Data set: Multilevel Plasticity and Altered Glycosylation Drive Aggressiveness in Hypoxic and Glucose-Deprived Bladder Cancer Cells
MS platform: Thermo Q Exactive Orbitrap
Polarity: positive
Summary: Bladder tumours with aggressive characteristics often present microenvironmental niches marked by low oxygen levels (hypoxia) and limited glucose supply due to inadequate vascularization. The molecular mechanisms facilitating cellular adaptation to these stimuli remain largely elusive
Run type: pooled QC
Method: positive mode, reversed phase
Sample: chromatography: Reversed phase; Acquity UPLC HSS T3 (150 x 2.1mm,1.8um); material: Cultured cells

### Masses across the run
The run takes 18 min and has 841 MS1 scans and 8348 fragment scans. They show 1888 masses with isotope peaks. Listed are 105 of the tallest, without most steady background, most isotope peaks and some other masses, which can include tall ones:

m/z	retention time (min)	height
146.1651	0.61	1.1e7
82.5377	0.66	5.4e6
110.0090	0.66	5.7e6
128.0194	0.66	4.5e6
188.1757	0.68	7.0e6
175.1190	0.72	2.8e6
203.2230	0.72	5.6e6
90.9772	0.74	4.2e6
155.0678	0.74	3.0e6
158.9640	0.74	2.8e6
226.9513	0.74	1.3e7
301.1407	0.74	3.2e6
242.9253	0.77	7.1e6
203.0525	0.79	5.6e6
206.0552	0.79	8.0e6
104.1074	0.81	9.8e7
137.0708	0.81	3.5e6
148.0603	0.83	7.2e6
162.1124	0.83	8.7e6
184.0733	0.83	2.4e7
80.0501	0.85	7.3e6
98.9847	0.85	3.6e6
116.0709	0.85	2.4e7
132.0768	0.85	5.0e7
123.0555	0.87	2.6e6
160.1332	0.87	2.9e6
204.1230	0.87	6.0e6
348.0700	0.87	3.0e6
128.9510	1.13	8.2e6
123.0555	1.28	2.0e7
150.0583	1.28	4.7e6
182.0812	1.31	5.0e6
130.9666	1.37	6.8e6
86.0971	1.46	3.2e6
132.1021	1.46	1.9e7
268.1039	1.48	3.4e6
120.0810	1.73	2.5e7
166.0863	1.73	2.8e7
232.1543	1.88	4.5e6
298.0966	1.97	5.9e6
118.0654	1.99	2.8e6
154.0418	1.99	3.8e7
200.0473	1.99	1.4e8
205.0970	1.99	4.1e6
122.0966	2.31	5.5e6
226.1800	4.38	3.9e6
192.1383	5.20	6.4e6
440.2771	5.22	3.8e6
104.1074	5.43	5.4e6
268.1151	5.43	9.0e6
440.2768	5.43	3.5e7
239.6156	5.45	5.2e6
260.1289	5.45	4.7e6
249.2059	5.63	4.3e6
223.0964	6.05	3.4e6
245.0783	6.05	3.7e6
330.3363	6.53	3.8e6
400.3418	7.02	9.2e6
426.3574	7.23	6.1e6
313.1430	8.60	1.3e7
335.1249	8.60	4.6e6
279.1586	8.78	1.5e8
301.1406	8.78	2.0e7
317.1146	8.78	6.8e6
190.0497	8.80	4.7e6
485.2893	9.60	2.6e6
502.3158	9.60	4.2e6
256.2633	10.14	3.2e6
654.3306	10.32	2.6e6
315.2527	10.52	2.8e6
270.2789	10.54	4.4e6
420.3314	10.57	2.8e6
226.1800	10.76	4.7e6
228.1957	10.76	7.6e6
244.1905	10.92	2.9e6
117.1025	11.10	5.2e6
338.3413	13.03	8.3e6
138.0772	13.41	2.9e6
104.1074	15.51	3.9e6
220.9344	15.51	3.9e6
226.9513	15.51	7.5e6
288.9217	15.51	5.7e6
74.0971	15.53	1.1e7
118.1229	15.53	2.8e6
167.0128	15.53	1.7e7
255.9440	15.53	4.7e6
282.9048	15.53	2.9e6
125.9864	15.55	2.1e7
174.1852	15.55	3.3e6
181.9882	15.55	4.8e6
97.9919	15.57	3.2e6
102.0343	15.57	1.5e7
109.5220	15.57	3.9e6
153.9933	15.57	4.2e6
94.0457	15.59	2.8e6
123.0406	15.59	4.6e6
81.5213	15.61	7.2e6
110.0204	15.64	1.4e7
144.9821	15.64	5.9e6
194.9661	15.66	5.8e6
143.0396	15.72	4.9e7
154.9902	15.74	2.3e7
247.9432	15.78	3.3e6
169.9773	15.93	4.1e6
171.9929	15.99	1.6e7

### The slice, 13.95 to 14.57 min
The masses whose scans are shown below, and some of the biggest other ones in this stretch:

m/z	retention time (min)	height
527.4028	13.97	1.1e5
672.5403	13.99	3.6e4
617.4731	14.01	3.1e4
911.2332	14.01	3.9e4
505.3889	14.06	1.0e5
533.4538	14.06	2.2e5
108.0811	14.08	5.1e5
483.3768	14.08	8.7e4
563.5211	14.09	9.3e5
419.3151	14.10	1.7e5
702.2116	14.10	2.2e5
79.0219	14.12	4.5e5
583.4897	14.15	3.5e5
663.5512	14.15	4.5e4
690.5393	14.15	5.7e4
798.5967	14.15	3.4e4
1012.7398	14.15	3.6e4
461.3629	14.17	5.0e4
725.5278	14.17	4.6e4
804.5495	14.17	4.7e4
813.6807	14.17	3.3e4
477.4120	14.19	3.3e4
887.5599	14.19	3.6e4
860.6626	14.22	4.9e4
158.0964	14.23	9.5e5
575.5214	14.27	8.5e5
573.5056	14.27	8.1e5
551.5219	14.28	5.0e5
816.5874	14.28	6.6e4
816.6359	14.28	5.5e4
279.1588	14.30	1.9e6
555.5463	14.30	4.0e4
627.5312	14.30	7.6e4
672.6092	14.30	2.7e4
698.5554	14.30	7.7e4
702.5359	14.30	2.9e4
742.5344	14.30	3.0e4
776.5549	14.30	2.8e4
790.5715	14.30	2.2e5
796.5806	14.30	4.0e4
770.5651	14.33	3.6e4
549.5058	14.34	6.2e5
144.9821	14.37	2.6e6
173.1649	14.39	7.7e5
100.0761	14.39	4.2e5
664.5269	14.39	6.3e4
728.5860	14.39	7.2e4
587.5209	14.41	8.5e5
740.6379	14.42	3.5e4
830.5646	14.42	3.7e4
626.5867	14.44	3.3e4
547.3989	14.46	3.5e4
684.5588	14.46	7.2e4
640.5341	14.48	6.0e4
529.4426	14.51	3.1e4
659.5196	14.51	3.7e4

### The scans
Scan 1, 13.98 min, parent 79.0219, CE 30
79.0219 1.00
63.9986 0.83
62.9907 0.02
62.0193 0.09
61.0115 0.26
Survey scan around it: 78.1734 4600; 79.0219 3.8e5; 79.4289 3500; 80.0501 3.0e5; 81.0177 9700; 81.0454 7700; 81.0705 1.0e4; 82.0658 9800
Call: Best ion formula, uncertain: C2H7OS+. Confidence 0.90.
Chance of each structure for C2H6OS [M+H]+:
Dimethyl sulfoxide, C[S+](C)[O-], p=0.41
2-Mercaptoethanol, OCCS, p=0.04
none of these, p=0.55
Peaks:
61.0115 C2H5S+ loss of H2O
79.0219 C2H7OS+ (precursor)

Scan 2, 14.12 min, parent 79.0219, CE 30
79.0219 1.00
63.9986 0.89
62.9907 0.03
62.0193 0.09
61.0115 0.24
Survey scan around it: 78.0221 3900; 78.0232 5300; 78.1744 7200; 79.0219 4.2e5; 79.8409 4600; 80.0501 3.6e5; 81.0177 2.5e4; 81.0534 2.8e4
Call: Best ion formula, uncertain: C2H7OS+. Confidence 0.90.
Chance of each structure for C2H6OS [M+H]+:
Dimethyl sulfoxide, C[S+](C)[O-], p=0.41
2-Mercaptoethanol, OCCS, p=0.04
none of these, p=0.55
Peaks:
61.0115 C2H5S+ loss of H2O
79.0219 C2H7OS+ (precursor)

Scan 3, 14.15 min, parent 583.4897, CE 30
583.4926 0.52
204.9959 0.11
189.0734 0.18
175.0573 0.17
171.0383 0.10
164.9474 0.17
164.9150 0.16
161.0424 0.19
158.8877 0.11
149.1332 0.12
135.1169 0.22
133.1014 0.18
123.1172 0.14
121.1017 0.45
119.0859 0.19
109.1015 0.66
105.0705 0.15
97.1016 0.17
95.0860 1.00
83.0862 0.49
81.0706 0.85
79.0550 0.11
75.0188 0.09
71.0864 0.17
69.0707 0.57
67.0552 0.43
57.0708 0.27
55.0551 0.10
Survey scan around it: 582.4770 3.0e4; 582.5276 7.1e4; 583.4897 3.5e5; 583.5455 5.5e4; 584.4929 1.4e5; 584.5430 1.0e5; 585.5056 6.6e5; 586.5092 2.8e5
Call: Fragments with one fitting formula: 149.1332 C11H17+, 135.1169 C10H15+, 133.1014 C10H13+, 123.1172 C9H15+, 121.1017 C9H13+, 119.0859 C9H11+, 109.1015 C8H13+, 105.0705 C8H9+, 97.1016 C7H13+, 95.0860 C7H11+, 83.0862 C6H11+, 81.0706 C6H9+, 79.0550 C6H7+, 71.0864 C5H11+, 69.0707 C5H9+, 67.0552 C5H7+, 57.0708 C4H9+, 55.0551 C4H7+.

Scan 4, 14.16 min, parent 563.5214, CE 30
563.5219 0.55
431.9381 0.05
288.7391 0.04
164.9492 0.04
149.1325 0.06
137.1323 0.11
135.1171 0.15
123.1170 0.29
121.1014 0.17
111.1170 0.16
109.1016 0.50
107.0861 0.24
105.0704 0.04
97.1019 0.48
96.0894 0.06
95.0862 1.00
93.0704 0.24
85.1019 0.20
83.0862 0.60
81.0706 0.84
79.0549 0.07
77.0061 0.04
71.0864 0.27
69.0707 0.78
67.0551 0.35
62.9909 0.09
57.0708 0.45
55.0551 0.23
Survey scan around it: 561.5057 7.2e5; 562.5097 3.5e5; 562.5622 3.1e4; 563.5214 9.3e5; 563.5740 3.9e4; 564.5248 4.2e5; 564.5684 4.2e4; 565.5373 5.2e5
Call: Formula candidates: C37H71OS+, score 0.40. Fragments with one fitting formula: 149.1325 C11H17+, 137.1323 C10H17+, 135.1171 C10H15+, 123.1170 C9H15+, 121.1014 C9H13+, 111.1170 C8H15+, 109.1016 C8H13+, 107.0861 C8H11+, 97.1019 C7H13+, 95.0862 C7H11+, 93.0704 C7H9+, 85.1019 C6H13+, 83.0862 C6H11+, 81.0706 C6H9+, 79.0549 C6H7+, 71.0864 C5H11+, 69.0707 C5H9+, 67.0551 C5H7+, 55.0551 C4H7+.

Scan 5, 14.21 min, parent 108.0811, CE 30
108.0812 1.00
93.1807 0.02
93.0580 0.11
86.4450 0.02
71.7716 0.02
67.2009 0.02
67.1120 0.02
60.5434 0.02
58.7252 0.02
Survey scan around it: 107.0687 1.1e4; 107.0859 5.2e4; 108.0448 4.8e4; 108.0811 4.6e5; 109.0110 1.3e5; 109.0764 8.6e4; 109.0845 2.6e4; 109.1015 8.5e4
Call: The ion is C7H10N+. A better scan would help confirm this.

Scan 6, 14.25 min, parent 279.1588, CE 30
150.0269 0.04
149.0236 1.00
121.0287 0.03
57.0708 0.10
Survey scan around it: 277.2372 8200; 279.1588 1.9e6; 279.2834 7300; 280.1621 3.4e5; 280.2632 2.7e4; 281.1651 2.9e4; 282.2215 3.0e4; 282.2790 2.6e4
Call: [M+H]+ of C16H22O4; a weak lead is Dibutyl phthalate, CCCCOC(=O)c1ccccc1C(=O)OCCCC or something close to it. Confidence 0.68. Class: Benzene and substituted derivatives.
Peaks:
57.0708 C4H9+
149.0236 C8H5O3+

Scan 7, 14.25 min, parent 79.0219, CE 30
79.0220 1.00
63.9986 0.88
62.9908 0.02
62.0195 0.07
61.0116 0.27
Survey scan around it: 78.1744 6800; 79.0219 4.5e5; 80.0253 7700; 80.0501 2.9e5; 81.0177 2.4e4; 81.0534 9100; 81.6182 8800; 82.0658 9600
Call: Best ion formula, uncertain: C2H7OS+. Confidence 0.90.
Chance of each structure for C2H6OS [M+H]+:
Dimethyl sulfoxide, C[S+](C)[O-], p=0.41
2-Mercaptoethanol, OCCS, p=0.04
none of these, p=0.55
Peaks:
61.0116 C2H5S+ loss of H2O
79.0220 C2H7OS+ (precursor)

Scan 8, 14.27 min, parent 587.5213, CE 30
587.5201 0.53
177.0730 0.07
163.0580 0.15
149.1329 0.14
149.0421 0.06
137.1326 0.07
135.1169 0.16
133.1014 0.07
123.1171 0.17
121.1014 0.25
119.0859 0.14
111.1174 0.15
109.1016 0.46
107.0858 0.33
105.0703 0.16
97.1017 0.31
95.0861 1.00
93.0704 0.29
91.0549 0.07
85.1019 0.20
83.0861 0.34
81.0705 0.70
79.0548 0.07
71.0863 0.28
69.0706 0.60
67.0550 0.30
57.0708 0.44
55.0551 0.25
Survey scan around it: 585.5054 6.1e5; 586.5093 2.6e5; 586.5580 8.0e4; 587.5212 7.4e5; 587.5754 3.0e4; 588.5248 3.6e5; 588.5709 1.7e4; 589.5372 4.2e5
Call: Formula candidates: C39H71OS+, score 0.35. Fragments with one fitting formula: 149.1329 C11H17+, 137.1326 C10H17+, 135.1169 C10H15+, 133.1014 C10H13+, 123.1171 C9H15+, 121.1014 C9H13+, 119.0859 C9H11+, 111.1174 C8H15+, 109.1016 C8H13+, 107.0858 C8H11+, 105.0703 C8H9+, 97.1017 C7H13+, 95.0861 C7H11+, 93.0704 C7H9+, 91.0549 C7H7+, 85.1019 C6H13+, 83.0861 C6H11+, 81.0705 C6H9+, 79.0548 C6H7+, 71.0863 C5H11+, 69.0706 C5H9+, 67.0550 C5H7+, 57.0708 C4H9+, 55.0551 C4H7+.

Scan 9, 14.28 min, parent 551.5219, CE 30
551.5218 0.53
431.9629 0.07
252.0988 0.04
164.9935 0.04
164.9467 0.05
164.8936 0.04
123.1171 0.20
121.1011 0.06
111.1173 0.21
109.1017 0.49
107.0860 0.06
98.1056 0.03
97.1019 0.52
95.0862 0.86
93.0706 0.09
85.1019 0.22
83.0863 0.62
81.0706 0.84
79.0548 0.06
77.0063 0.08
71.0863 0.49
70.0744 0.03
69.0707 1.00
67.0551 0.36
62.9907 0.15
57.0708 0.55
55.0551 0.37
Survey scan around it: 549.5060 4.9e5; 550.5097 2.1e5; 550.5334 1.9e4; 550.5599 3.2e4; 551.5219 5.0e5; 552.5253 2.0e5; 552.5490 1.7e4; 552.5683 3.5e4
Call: Formula candidates: C36H71OS+, score 0.29. Fragments with one fitting formula: 123.1171 C9H15+, 121.1011 C9H13+, 111.1173 C8H15+, 109.1017 C8H13+, 107.0860 C8H11+, 97.1019 C7H13+, 95.0862 C7H11+, 93.0706 C7H9+, 85.1019 C6H13+, 83.0863 C6H11+, 81.0706 C6H9+, 79.0548 C6H7+, 71.0863 C5H11+, 69.0707 C5H9+, 67.0551 C5H7+, 57.0708 C4H9+, 55.0551 C4H7+.

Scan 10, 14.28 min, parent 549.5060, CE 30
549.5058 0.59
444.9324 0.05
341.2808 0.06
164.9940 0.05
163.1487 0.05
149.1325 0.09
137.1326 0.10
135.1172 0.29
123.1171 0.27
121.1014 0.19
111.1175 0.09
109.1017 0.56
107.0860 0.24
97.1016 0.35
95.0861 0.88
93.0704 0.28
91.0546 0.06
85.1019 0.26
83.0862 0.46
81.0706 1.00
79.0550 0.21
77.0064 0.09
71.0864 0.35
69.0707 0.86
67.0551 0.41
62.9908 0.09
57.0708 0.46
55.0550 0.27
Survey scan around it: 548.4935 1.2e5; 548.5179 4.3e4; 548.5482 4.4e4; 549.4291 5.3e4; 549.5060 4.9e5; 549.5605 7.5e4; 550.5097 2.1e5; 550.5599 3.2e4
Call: Formula candidates: C36H69OS+, score 0.42. Fragments with one fitting formula: 163.1487 C12H19+, 149.1325 C11H17+, 137.1326 C10H17+, 135.1172 C10H15+, 123.1171 C9H15+, 121.1014 C9H13+, 111.1175 C8H15+, 109.1017 C8H13+, 107.0860 C8H11+, 97.1016 C7H13+, 95.0861 C7H11+, 93.0704 C7H9+, 91.0546 C7H7+, 85.1019 C6H13+, 83.0862 C6H11+, 81.0706 C6H9+, 79.0550 C6H7+, 71.0864 C5H11+, 69.0707 C5H9+, 67.0551 C5H7+, 57.0708 C4H9+, 55.0550 C4H7+.

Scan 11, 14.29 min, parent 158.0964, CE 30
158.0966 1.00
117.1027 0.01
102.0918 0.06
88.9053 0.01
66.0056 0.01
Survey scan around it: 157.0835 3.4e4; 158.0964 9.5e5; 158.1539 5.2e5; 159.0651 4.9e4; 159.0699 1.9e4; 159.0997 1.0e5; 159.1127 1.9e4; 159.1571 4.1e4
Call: Best ion formula, uncertain: C11H12N+. A better scan would help confirm this.

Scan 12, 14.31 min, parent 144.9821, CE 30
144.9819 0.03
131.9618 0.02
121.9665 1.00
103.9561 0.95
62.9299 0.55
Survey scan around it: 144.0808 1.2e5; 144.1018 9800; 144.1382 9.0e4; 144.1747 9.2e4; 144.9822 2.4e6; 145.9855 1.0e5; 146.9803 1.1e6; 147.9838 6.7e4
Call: Likely inorganic or metal-containing ion. Confidence 0.80.

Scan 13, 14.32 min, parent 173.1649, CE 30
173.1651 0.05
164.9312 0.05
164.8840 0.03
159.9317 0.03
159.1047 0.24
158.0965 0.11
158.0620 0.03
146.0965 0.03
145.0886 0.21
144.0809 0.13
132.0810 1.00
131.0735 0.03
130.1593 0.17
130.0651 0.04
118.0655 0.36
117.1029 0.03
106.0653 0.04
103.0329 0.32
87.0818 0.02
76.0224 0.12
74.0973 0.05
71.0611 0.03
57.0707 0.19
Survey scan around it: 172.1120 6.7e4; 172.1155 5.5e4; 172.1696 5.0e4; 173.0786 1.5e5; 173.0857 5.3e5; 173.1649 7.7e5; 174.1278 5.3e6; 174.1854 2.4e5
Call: Best ion formula, uncertain: C9H21N2O+. This spectrum alone may not be enough to confirm it. Some main peaks are unassigned, so the spectrum may be mixed.

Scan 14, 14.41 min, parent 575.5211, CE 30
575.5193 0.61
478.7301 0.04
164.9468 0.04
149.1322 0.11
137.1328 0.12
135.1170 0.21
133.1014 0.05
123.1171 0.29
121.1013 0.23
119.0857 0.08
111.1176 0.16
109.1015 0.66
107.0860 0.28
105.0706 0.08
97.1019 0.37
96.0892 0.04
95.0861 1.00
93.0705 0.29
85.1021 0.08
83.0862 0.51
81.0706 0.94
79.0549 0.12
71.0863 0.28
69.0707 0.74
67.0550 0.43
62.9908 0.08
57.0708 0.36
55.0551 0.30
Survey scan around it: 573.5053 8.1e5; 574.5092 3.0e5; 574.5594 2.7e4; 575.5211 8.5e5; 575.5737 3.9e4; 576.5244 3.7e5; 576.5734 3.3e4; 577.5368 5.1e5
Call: Fragments with one fitting formula: 137.1328 C10H17+, 135.1170 C10H15+, 133.1014 C10H13+, 123.1171 C9H15+, 121.1013 C9H13+, 119.0857 C9H11+, 111.1176 C8H15+, 109.1015 C8H13+, 107.0860 C8H11+, 105.0706 C8H9+, 97.1019 C7H13+, 95.0861 C7H11+, 93.0705 C7H9+, 85.1021 C6H13+, 83.0862 C6H11+, 81.0706 C6H9+, 79.0549 C6H7+, 71.0863 C5H11+, 69.0707 C5H9+, 67.0550 C5H7+, 57.0708 C4H9+, 55.0551 C4H7+.

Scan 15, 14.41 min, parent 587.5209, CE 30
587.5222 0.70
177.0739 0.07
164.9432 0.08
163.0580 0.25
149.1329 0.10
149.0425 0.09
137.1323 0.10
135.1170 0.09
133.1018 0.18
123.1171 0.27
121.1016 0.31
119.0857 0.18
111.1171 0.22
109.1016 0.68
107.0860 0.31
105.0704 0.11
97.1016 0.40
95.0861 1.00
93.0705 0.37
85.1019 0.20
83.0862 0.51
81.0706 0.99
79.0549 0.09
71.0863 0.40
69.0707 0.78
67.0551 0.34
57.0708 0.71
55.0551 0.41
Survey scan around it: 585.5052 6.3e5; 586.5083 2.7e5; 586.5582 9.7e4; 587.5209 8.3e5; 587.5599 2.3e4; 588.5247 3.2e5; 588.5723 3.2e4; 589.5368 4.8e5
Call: Formula candidates: C39H71OS+, score 0.30. Fragments with one fitting formula: 149.1329 C11H17+, 135.1170 C10H15+, 133.1018 C10H13+, 123.1171 C9H15+, 121.1016 C9H13+, 119.0857 C9H11+, 111.1171 C8H15+, 109.1016 C8H13+, 107.0860 C8H11+, 105.0704 C8H9+, 97.1016 C7H13+, 95.0861 C7H11+, 93.0705 C7H9+, 85.1019 C6H13+, 83.0862 C6H11+, 81.0706 C6H9+, 79.0549 C6H7+, 71.0863 C5H11+, 69.0707 C5H9+, 67.0551 C5H7+, 57.0708 C4H9+, 55.0551 C4H7+.

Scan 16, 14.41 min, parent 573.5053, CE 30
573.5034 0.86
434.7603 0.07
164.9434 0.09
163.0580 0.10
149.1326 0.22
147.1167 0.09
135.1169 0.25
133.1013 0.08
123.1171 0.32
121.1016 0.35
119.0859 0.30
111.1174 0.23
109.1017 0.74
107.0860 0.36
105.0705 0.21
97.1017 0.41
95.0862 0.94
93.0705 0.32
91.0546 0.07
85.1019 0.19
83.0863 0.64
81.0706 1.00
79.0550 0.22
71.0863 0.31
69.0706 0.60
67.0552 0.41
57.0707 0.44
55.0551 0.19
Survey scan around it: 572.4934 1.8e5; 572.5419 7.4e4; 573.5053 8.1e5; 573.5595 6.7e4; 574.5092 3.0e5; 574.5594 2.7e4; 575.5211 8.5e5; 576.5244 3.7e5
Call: Formula candidates: C41H65O+, score 0.48. Fragments with one fitting formula: 149.1326 C11H17+, 147.1167 C11H15+, 135.1169 C10H15+, 133.1013 C10H13+, 123.1171 C9H15+, 121.1016 C9H13+, 119.0859 C9H11+, 111.1174 C8H15+, 109.1017 C8H13+, 107.0860 C8H11+, 105.0705 C8H9+, 97.1017 C7H13+, 95.0862 C7H11+, 93.0705 C7H9+, 91.0546 C7H7+, 85.1019 C6H13+, 83.0863 C6H11+, 81.0706 C6H9+, 79.0550 C6H7+, 71.0863 C5H11+, 69.0706 C5H9+, 67.0552 C5H7+, 57.0707 C4H9+, 55.0551 C4H7+.

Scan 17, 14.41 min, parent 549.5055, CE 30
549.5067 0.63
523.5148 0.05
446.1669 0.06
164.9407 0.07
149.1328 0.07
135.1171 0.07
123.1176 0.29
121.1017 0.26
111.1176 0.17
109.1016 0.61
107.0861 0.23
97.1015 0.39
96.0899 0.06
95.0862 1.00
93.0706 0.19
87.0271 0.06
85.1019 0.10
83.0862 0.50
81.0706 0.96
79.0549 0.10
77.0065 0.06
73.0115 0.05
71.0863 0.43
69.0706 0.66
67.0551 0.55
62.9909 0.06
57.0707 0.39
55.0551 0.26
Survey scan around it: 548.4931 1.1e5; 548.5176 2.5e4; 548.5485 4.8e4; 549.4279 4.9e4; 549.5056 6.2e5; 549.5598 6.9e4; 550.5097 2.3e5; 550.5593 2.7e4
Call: Formula candidates: C36H69OS+, score 0.09. Fragments with one fitting formula: 149.1328 C11H17+, 135.1171 C10H15+, 123.1176 C9H15+, 121.1017 C9H13+, 111.1176 C8H15+, 109.1016 C8H13+, 107.0861 C8H11+, 97.1015 C7H13+, 95.0862 C7H11+, 93.0706 C7H9+, 85.1019 C6H13+, 83.0862 C6H11+, 81.0706 C6H9+, 79.0549 C6H7+, 71.0863 C5H11+, 69.0706 C5H9+, 67.0551 C5H7+, 57.0707 C4H9+, 55.0551 C4H7+.

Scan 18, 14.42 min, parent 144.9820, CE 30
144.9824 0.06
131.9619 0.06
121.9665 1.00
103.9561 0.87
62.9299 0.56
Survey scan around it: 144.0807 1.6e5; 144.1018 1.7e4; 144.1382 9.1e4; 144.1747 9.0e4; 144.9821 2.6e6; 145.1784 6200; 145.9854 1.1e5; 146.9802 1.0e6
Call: Likely inorganic or metal-containing ion. Confidence 0.80.

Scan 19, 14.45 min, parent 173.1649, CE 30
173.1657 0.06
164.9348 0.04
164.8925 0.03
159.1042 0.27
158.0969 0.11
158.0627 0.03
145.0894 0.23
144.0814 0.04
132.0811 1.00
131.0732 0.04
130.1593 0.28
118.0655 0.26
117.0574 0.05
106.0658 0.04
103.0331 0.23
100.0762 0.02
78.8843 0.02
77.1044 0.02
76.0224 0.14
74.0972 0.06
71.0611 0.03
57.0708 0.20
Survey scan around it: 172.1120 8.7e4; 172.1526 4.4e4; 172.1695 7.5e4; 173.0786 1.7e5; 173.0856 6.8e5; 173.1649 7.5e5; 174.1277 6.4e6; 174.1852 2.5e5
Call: Best ion formula, uncertain: C9H21N2O+. This spectrum alone may not be enough to confirm it. Some main peaks are unassigned, so the spectrum may be mixed. The spectrum may be mixed.

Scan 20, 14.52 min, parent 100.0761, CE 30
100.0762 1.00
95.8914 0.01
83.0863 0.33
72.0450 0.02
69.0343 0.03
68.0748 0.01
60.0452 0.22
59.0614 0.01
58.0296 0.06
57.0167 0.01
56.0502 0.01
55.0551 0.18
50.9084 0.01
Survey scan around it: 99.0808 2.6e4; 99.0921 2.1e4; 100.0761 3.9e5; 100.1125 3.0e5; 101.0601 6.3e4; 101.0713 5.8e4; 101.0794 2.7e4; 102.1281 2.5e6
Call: Best ion formula, uncertain: C5H10NO+. Confidence 0.88.
Peaks:
55.0551 C4H7+ loss of CH3NO
58.0296 C2H4NO+ loss of C3H6
60.0452 C2H6NO+ loss of C3H4
69.0343 C4H5O+ loss of CH5N
72.0450 C3H6NO+ loss of C2H4
100.0762 C5H10NO+ (precursor)

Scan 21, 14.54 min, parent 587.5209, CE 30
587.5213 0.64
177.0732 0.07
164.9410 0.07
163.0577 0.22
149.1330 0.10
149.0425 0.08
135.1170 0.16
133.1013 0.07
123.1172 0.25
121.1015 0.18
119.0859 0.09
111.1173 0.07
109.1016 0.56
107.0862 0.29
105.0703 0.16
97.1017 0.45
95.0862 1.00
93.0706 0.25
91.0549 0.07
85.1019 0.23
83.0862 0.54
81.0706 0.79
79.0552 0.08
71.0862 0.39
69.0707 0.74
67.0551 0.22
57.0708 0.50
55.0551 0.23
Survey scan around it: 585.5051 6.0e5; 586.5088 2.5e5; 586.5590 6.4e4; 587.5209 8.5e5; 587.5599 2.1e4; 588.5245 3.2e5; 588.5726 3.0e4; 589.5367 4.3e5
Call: Formula candidates: C42H67O+, score 0.15. Fragments with one fitting formula: 149.1330 C11H17+, 135.1170 C10H15+, 133.1013 C10H13+, 123.1172 C9H15+, 121.1015 C9H13+, 119.0859 C9H11+, 111.1173 C8H15+, 109.1016 C8H13+, 107.0862 C8H11+, 105.0703 C8H9+, 97.1017 C7H13+, 95.0862 C7H11+, 93.0706 C7H9+, 91.0549 C7H7+, 85.1019 C6H13+, 83.0862 C6H11+, 81.0706 C6H9+, 79.0552 C6H7+, 71.0862 C5H11+, 69.0707 C5H9+, 67.0551 C5H7+, 57.0708 C4H9+, 55.0551 C4H7+.

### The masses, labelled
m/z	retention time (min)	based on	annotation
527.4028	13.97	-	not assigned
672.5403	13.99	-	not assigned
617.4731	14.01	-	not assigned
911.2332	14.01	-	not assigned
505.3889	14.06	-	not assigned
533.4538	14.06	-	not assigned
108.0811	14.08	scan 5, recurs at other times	probably C7H10N+ (perhaps background, or a peak's tail)
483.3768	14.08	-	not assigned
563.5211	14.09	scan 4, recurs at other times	not assigned (perhaps background, or a peak's tail)
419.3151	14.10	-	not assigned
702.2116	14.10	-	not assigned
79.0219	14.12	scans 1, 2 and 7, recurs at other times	tentatively C2H7OS+ (perhaps background, or a peak's tail)
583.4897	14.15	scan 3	not assigned
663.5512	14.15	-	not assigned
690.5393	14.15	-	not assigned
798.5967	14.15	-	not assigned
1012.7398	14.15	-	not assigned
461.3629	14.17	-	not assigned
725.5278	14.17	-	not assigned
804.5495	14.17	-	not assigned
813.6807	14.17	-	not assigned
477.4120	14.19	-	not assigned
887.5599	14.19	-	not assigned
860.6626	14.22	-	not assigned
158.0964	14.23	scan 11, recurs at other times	tentatively C11H12N+ (perhaps background, or a peak's tail)
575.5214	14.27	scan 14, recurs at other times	not assigned (perhaps background, or a peak's tail)
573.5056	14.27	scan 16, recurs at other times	not assigned (perhaps background, or a peak's tail)
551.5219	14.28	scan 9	not assigned
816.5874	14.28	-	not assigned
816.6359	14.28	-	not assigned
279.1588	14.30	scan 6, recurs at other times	tentatively Dibutyl phthalate or an isomer, C16H22O4 [M+H]+, usually a lab contaminant (perhaps background, or a peak's tail)
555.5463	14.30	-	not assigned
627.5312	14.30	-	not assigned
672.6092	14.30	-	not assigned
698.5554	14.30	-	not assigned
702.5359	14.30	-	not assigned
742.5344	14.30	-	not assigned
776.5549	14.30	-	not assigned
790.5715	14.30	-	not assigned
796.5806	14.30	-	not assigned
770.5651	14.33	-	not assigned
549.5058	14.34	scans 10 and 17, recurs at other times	not assigned (perhaps background, or a peak's tail)
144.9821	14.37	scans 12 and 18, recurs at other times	probably an inorganic or metal-containing ion (perhaps background, or a peak's tail)
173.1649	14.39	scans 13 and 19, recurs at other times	tentatively C9H21N2O+ (the spectrum may be mixed) (perhaps background, or a peak's tail)
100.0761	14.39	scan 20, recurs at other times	tentatively C5H10NO+ (perhaps background, or a peak's tail)
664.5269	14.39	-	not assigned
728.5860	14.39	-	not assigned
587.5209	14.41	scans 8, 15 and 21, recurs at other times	not assigned (perhaps background, or a peak's tail)
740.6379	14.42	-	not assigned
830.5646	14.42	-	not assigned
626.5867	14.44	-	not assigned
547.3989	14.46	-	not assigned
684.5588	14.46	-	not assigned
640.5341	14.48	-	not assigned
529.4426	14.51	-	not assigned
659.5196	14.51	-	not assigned